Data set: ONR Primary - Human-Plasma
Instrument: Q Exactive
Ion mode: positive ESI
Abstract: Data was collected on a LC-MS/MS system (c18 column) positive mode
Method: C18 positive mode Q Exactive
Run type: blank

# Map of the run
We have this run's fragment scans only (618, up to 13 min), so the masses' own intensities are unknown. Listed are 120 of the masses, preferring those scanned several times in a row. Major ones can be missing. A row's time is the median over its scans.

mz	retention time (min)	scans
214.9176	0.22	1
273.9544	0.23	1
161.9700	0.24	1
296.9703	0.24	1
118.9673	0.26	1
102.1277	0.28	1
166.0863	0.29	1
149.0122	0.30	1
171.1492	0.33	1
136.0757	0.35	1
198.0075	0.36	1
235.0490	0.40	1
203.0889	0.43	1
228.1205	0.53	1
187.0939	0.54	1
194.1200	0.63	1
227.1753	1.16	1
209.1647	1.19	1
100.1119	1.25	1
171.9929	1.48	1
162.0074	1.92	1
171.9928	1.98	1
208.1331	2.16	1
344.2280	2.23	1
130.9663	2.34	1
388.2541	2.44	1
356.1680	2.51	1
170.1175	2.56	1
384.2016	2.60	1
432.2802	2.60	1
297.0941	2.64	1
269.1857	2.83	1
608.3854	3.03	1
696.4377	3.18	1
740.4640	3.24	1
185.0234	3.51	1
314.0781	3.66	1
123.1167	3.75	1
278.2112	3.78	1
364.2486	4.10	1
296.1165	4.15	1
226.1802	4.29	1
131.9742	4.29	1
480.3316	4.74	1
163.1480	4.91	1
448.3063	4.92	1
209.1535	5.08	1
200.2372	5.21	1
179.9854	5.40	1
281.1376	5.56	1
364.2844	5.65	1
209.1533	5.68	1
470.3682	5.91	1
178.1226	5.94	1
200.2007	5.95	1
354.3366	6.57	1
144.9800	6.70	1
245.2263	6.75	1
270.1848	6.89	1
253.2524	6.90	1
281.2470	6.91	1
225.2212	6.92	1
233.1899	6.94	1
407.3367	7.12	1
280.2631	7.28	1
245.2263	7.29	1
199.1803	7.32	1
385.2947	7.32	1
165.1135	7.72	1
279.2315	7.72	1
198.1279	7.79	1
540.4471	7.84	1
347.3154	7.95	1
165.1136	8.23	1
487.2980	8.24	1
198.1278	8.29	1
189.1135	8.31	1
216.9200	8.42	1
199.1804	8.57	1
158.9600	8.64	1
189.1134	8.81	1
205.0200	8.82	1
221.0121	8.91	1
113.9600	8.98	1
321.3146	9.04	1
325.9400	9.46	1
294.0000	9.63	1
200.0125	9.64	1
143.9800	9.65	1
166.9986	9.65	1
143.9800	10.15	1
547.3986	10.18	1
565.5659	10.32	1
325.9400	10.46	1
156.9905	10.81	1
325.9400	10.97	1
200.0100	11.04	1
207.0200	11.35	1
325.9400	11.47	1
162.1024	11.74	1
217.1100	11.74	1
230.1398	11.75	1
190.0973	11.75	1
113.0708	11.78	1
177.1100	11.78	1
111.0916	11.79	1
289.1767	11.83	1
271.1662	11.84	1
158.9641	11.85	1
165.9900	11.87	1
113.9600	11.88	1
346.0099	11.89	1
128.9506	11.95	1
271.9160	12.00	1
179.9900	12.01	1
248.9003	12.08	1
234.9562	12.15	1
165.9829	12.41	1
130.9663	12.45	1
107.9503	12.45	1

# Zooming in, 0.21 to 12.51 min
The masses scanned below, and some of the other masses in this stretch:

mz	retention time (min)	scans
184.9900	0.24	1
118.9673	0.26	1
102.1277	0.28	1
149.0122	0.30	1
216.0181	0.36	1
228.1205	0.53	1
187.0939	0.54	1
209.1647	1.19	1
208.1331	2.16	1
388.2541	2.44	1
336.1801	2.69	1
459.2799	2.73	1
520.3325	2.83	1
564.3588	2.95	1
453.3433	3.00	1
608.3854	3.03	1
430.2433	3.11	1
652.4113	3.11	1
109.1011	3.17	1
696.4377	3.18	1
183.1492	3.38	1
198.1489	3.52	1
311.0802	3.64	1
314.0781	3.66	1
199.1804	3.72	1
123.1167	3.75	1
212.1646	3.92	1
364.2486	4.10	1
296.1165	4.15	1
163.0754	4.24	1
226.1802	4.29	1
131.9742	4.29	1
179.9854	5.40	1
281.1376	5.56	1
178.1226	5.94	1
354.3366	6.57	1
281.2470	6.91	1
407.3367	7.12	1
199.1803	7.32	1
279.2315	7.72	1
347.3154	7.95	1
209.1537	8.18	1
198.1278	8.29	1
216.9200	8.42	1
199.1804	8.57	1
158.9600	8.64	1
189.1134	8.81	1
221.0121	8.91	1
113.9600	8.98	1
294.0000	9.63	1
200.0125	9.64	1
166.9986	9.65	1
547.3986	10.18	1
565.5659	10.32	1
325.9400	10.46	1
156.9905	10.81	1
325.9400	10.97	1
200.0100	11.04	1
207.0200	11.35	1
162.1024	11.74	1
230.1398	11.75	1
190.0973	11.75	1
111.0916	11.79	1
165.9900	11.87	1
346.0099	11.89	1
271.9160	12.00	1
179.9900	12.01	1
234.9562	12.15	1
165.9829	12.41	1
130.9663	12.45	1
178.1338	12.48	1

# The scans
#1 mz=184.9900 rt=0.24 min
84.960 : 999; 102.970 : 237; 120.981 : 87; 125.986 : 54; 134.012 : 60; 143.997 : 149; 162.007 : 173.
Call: Likely inorganic or metal-containing ion. Estimated probability 0.80.

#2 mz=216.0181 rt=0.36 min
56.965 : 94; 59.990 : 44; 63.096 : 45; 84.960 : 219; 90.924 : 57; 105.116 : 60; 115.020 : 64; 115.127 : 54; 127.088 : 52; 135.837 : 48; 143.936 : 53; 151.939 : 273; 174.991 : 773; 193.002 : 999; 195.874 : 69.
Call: Likely metal adduct ion. Estimated probability 0.53.

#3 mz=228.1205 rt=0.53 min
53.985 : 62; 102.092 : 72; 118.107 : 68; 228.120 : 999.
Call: Ion formula C9H19NNaO4+; adduct and structure open. This ion alone may not settle the call.

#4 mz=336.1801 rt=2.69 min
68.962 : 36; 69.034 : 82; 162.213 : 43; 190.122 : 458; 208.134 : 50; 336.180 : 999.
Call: Ion formula C18H26NO5+; adduct and structure open. Estimated probability 0.98.
Assigned peaks:
336.180 = C18H26NO5+ (precursor)
190.122 = C12H16NO+
69.034 = C4H5O+

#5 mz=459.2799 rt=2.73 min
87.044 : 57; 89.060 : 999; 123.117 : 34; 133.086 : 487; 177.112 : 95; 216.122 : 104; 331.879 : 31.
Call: Best structure, with high confidence: decaethylene glycol, OCCOCCOCCOCCOCCOCCOCCOCCOCCOCCO (C20H42O11, [M+H]+). Estimated probability 0.90. Likely class: Organooxygen compounds.
Chance of each structure for C20H42O11 [M+H]+:
decaethylene glycol, OCCOCCOCCOCCOCCOCCOCCOCCOCCOCCO 0.90
not listed 0.10
Assigned peaks:
177.112 = C8H17O4+ from *CCOCCOCCOCCO
133.086 = C6H13O3+ from *CCOCCOCCO
89.060 = C4H9O2+ from *CCOCCO
87.044 = C4H7O2+

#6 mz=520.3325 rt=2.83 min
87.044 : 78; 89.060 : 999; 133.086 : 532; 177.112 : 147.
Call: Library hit: undecaethylene glycol; C22H46O12; [M+NH4]+; OCCOCCOCCOCCOCCOCCOCCOCCOCCOCCOCCO. Class: Organic oxygen compounds > Organooxygen compounds.
Assigned peaks:
177.112 = C8H17O4+ from *CCOCCOCCOCCO
133.086 = C6H13O3+ from *CCOCCOCCO
89.060 = C4H9O2+ from *CCOCCO
87.044 = C4H7O2+

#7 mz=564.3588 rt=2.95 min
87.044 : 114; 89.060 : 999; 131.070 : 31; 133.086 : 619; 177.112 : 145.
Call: Tentative: dodecaethylene glycol (C24H50O13, [M+NH4]+), OCCOCCOCCOCCOCCOCCOCCOCCOCCOCCOCCOCCO, or a close isomer. Belongs to Organooxygen compounds.
Assigned peaks:
177.112 = C8H17O4+
133.086 = C6H13O3+
131.070 = C6H11O3+
89.060 = C4H9O2+
87.044 = C4H7O2+

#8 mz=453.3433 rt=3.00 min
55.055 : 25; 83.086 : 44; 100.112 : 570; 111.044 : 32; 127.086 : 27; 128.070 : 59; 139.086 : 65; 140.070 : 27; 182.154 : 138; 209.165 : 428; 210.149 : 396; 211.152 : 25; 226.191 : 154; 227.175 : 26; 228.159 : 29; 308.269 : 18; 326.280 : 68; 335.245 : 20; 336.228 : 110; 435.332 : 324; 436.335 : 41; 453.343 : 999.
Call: Ion formula C24H45N4O4+; adduct and structure open. Estimated probability 1.00. Likely class: Lactams.
Assigned peaks:
453.343 = C24H45N4O4+ (precursor)
435.332 = C24H43N4O3+ (H2O lost)
336.228 = C18H30N3O3+
326.280 = C18H36N3O2+
228.159 = C12H22NO3+
227.175 = C12H23N2O2+
226.191 = C12H24N3O+
210.149 = C12H20NO2+
209.165 = C12H21N2O+
182.154 = C11H20NO+
140.070 = C7H10NO2+
139.086 = C7H11N2O+
128.070 = C6H10NO2+
127.086 = C6H11N2O+
111.044 = C6H7O2+
100.112 = C6H14N+
83.086 = C6H11+
55.055 = C4H7+

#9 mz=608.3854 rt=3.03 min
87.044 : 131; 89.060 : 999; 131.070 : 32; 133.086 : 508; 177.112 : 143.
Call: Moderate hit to HO-PEG13-OH, C(COCCOCCOCCOCCOCCOCCOCCOCCOCCOCCOCCO)OCCO; C26H54O14 as [M+NH4]+. The formula is firmer than the structure.
Assigned peaks:
177.112 = C8H17O4+
133.086 = C6H13O3+
89.060 = C4H9O2+
87.044 = C4H7O2+

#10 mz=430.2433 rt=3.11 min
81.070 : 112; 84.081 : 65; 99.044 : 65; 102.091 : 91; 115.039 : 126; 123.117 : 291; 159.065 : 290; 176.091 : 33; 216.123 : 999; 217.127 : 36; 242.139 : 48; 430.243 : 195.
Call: Ion formula C21H36NO8+; adduct and structure open. Estimated probability 0.99. Likely class: Carboxylic acids and derivatives.
Assigned peaks:
430.243 = C21H36NO8+ (precursor)
242.139 = C12H20NO4+
216.123 = C10H18NO4+
159.065 = C7H11O4+
123.117 = C9H15+
115.039 = C5H7O3+
102.091 = C5H12NO+
99.044 = C5H7O2+
84.081 = C5H10N+
81.070 = C6H9+

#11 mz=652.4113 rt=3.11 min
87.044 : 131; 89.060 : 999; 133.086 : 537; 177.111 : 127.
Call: Level 3: C28H58O15 | [M+NH4]+ | HO-PEG14-OH or isomer | OCCOCCOCCOCCOCCOCCOCCOCCOCCOCCOCCOCCOCCOCCO.
Assigned peaks:
177.111 = C8H17O4+
133.086 = C6H13O3+
89.060 = C4H9O2+
87.044 = C4H7O2+

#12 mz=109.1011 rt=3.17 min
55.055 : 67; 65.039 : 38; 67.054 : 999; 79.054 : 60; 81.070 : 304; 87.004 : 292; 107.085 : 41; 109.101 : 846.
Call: Ion formula C8H13+; adduct and structure open. Estimated probability 1.00.
Assigned peaks:
109.101 = C8H13+ (precursor)
81.070 = C6H9+ (C2H4 lost)
79.054 = C6H7+ (C2H6 lost)
67.054 = C5H7+ (C3H6 lost)
55.055 = C4H7+ (C4H6 lost)

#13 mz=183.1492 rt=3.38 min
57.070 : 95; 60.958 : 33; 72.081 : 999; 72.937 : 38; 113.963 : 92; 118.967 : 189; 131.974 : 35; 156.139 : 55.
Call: Ion formula C10H19N2O+; adduct and structure open. Estimated probability 1.00.
Assigned peaks:
72.081 = C4H10N+
57.070 = C4H9+

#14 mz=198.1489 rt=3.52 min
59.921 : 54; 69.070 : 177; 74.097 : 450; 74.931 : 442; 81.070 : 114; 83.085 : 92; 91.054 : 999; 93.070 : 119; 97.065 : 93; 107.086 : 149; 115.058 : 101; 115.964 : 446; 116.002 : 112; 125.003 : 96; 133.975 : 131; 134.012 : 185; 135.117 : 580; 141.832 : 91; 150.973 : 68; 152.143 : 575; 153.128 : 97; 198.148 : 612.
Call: Ion formula C11H20NO2+; adduct and structure open. Estimated probability 0.96.
Assigned peaks:
198.148 = C11H20NO2+ (precursor)
153.128 = C10H17O+ (CH3NO lost)
152.143 = C10H18N+ (CH2O2 lost)
135.117 = C10H15+ (CH5NO2 lost)
107.086 = C8H11+ (C3H9NO2 lost)
97.065 = C6H9O+
93.070 = C7H9+
91.054 = C7H7+
83.085 = C6H11+
81.070 = C6H9+
74.097 = C4H12N+
69.070 = C5H9+

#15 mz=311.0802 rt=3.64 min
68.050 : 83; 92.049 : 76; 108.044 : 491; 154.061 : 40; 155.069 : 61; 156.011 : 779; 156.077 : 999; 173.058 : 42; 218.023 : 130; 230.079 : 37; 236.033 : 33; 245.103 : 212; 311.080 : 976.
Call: C12H14N4O4S, seen as [M+H]+. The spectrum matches Sulfadimethoxine, COc1cc(NS(=O)(=O)c2ccc(N)cc2)nc(OC)n1 (MSI level 2). The isomer Sulfadoxine (COc1ncnc(NS(=O)(=O)c2ccc(N)cc2)c1OC) fits about as well. (Benzenoids / Benzene and substituted derivatives).
Assigned peaks:
311.080 = C12H15N4O4S+ (precursor)
245.103 = C12H13N4O2+ (H2O2S lost)
218.023 = C6H8N3O4S+ (C6H7N lost)
156.077 = C6H10N3O2+
156.011 = C6H6NO2S+
154.061 = C6H8N3O2+
108.044 = C6H6NO+
92.049 = C6H6N+

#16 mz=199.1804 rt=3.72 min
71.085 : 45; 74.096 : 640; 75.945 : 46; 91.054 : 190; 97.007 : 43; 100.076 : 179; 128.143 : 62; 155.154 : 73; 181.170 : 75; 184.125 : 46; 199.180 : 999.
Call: Likely formula C11H22N2O ([M+H]+, ion C11H23N2O+). Estimated probability 0.90. Likely class: Organic carbonic acids and derivatives.
Chance of each structure for C11H22N2O [M+H]+:
3-cyclohexyl-1,1-diethylurea, CCN(CC)C(=O)NC1CCCCC1 0.13
not listed 0.87
Assigned peaks:
199.180 = C11H23N2O+ (precursor)
181.170 = C11H21N2+ (H2O lost)
155.154 = C9H19N2+ (C2H4O lost)
128.143 = C8H18N+ (C3H5NO lost)
100.076 = C5H10NO+ (C6H13N lost)
91.054 = C7H7+
74.096 = C4H12N+
71.085 = C5H11+

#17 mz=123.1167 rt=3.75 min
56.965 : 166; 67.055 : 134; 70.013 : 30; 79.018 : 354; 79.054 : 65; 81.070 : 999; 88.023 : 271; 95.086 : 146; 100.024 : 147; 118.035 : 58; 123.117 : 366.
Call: Ion formula C9H15+; adduct and structure open. Estimated probability 1.00.
Assigned peaks:
123.117 = C9H15+ (precursor)
95.086 = C7H11+ (C2H4 lost)
81.070 = C6H9+ (C3H6 lost)
79.054 = C6H7+ (C3H8 lost)
67.055 = C5H7+ (C4H8 lost)

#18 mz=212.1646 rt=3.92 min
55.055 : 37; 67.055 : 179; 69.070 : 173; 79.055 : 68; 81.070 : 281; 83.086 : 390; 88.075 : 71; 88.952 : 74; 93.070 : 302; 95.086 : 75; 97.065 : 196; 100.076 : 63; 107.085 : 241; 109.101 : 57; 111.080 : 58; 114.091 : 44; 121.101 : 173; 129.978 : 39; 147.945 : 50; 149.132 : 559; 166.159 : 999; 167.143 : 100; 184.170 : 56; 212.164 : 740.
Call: Ion formula C12H22NO2+; adduct and structure open. Estimated probability 1.00.
Assigned peaks:
212.164 = C12H22NO2+ (precursor)
184.170 = C11H22NO+ (CO lost)
167.143 = C11H19O+ (CH3NO lost)
166.159 = C11H20N+ (CH2O2 lost)
149.132 = C11H17+ (CH5NO2 lost)
121.101 = C9H13+ (C3H9NO2 lost)
114.091 = C6H12NO+ (C6H10O lost)
111.080 = C7H11O+
109.101 = C8H13+
107.085 = C8H11+
100.076 = C5H10NO+
97.065 = C6H9O+
95.086 = C7H11+
93.070 = C7H9+
88.075 = C4H10NO+
83.086 = C6H11+
81.070 = C6H9+
79.055 = C6H7+
69.070 = C5H9+
67.055 = C5H7+

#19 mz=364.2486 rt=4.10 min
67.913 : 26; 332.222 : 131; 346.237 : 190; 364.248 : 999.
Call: Ion formula C21H34NO4+; adduct and structure open. Estimated probability 0.97.
Assigned peaks:
364.248 = C21H34NO4+ (precursor)
346.237 = C21H32NO3+ (H2O lost)
332.222 = C20H30NO3+ (CH4O lost)

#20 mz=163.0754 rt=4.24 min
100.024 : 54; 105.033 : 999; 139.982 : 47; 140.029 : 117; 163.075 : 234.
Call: Ion formula C10H11O2+; adduct and structure open. Estimated probability 0.94.
Chance of each structure:
3-hydroxypropyl benzoate, O=C(OCCCO)c1ccccc1 as [M+H-H2O]+ 0.05
Benzoylacetone, CC(=O)CC(=O)c1ccccc1 as [M+H]+ 0.05
Allyl benzoate, C=CCOC(=O)c1ccccc1 as [M+H]+ 0.04
not listed 0.86
Assigned peaks:
163.075 = C10H11O2+ (precursor)
105.033 = C7H5O+ (C3H6O lost)

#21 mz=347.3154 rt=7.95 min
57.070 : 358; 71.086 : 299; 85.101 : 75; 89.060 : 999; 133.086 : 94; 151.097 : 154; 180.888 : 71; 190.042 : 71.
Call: [M+H]+ of C20H42O4; probably 2-[2-(2-tetradecoxyethoxy)ethoxy]ethanol, CCCCCCCCCCCCCCOCCOCCOCCO or a near isomer. Estimated probability 0.71. Likely class: Organooxygen compounds.
Assigned peaks:
151.097 = C6H15O4+
85.101 = C6H13+
71.086 = C5H11+
57.070 = C4H9+

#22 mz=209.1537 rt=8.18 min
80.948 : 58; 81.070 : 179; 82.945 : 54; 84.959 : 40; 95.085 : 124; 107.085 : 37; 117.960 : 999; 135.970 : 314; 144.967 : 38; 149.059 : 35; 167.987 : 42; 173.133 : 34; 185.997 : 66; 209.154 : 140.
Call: Ion formula C13H21O2+; adduct and structure open. A better scan would help confirm this. Some main peaks are unassigned, so the spectrum may be mixed.

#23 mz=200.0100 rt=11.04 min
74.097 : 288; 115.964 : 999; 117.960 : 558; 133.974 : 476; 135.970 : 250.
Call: Likely inorganic or metal-containing ion. Estimated probability 0.80.

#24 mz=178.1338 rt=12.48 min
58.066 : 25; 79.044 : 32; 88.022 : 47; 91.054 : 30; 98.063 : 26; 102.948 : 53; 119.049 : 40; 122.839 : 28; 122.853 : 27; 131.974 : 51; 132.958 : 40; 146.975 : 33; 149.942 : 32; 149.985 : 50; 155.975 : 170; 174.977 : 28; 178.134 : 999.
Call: Best ion formula, uncertain: C10H16N3+. This spectrum alone may not be enough to confirm it.

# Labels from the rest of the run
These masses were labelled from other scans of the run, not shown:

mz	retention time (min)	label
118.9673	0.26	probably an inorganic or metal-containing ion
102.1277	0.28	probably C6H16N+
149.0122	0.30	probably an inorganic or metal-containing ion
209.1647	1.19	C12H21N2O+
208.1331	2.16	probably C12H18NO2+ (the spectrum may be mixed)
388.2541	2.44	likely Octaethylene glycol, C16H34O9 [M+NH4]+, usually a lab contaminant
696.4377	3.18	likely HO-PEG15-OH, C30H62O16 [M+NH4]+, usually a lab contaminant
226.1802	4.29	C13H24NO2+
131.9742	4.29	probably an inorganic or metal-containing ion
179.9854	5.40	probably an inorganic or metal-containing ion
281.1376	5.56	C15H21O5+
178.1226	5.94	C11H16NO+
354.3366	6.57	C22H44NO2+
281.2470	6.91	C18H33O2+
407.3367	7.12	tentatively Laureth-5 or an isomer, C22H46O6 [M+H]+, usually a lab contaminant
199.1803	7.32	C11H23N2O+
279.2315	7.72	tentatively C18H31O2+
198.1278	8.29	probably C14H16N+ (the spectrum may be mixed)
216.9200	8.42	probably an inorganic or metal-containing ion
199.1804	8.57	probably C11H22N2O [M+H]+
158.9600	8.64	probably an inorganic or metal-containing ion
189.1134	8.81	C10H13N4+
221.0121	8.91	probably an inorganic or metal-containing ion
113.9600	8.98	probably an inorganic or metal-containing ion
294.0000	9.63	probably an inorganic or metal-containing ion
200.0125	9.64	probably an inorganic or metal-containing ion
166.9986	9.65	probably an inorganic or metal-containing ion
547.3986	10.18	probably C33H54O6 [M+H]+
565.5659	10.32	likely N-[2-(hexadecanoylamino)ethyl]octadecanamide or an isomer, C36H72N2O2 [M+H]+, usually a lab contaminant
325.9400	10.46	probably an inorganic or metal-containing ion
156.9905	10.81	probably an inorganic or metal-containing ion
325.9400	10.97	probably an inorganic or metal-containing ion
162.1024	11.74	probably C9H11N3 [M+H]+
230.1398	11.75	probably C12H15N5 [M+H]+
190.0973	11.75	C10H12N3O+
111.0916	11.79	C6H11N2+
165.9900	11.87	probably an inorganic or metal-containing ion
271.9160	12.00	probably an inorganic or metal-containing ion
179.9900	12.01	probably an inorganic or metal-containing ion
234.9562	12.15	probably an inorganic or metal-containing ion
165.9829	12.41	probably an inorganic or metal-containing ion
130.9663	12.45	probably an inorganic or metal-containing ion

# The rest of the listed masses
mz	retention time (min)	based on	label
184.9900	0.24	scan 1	probably an inorganic or metal-containing ion
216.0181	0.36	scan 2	probably a metal adduct ion
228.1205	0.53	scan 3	probably C9H19NNaO4+
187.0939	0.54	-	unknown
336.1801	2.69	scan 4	C18H26NO5+
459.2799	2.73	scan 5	decaethylene glycol, C20H42O11 [M+H]+, usually a lab contaminant
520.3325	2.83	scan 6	putatively undecaethylene glycol, C22H46O12 [M+NH4]+, usually a lab contaminant
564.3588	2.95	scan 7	tentatively dodecaethylene glycol or an isomer, C24H50O13 [M+NH4]+, usually a lab contaminant
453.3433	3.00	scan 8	C24H45N4O4+
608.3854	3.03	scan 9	tentatively HO-PEG13-OH or an isomer, C26H54O14 [M+NH4]+, usually a lab contaminant
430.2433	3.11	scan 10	C21H36NO8+
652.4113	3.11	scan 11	tentatively HO-PEG14-OH or an isomer, C28H58O15 [M+NH4]+, usually a lab contaminant
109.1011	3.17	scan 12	C8H13+
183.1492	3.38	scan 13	C10H19N2O+
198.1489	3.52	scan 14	C11H20NO2+
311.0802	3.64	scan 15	putatively Sulfadimethoxine or an isomer, C12H14N4O4S [M+H]+, often an added standard
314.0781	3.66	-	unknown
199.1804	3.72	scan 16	probably C11H22N2O [M+H]+
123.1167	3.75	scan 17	C9H15+
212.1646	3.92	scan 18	C12H22NO2+
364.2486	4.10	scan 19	C21H34NO4+
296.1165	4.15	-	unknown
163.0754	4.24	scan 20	C10H11O2+
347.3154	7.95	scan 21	likely 2-[2-(2-tetradecoxyethoxy)ethoxy]ethanol or an isomer, C20H42O4 [M+H]+, usually a lab contaminant
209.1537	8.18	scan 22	probably C13H21O2+ (the spectrum may be mixed)
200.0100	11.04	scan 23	probably an inorganic or metal-containing ion
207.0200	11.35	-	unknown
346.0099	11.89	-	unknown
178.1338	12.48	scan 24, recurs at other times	tentatively C10H16N3+ (perhaps background, or a peak's tail)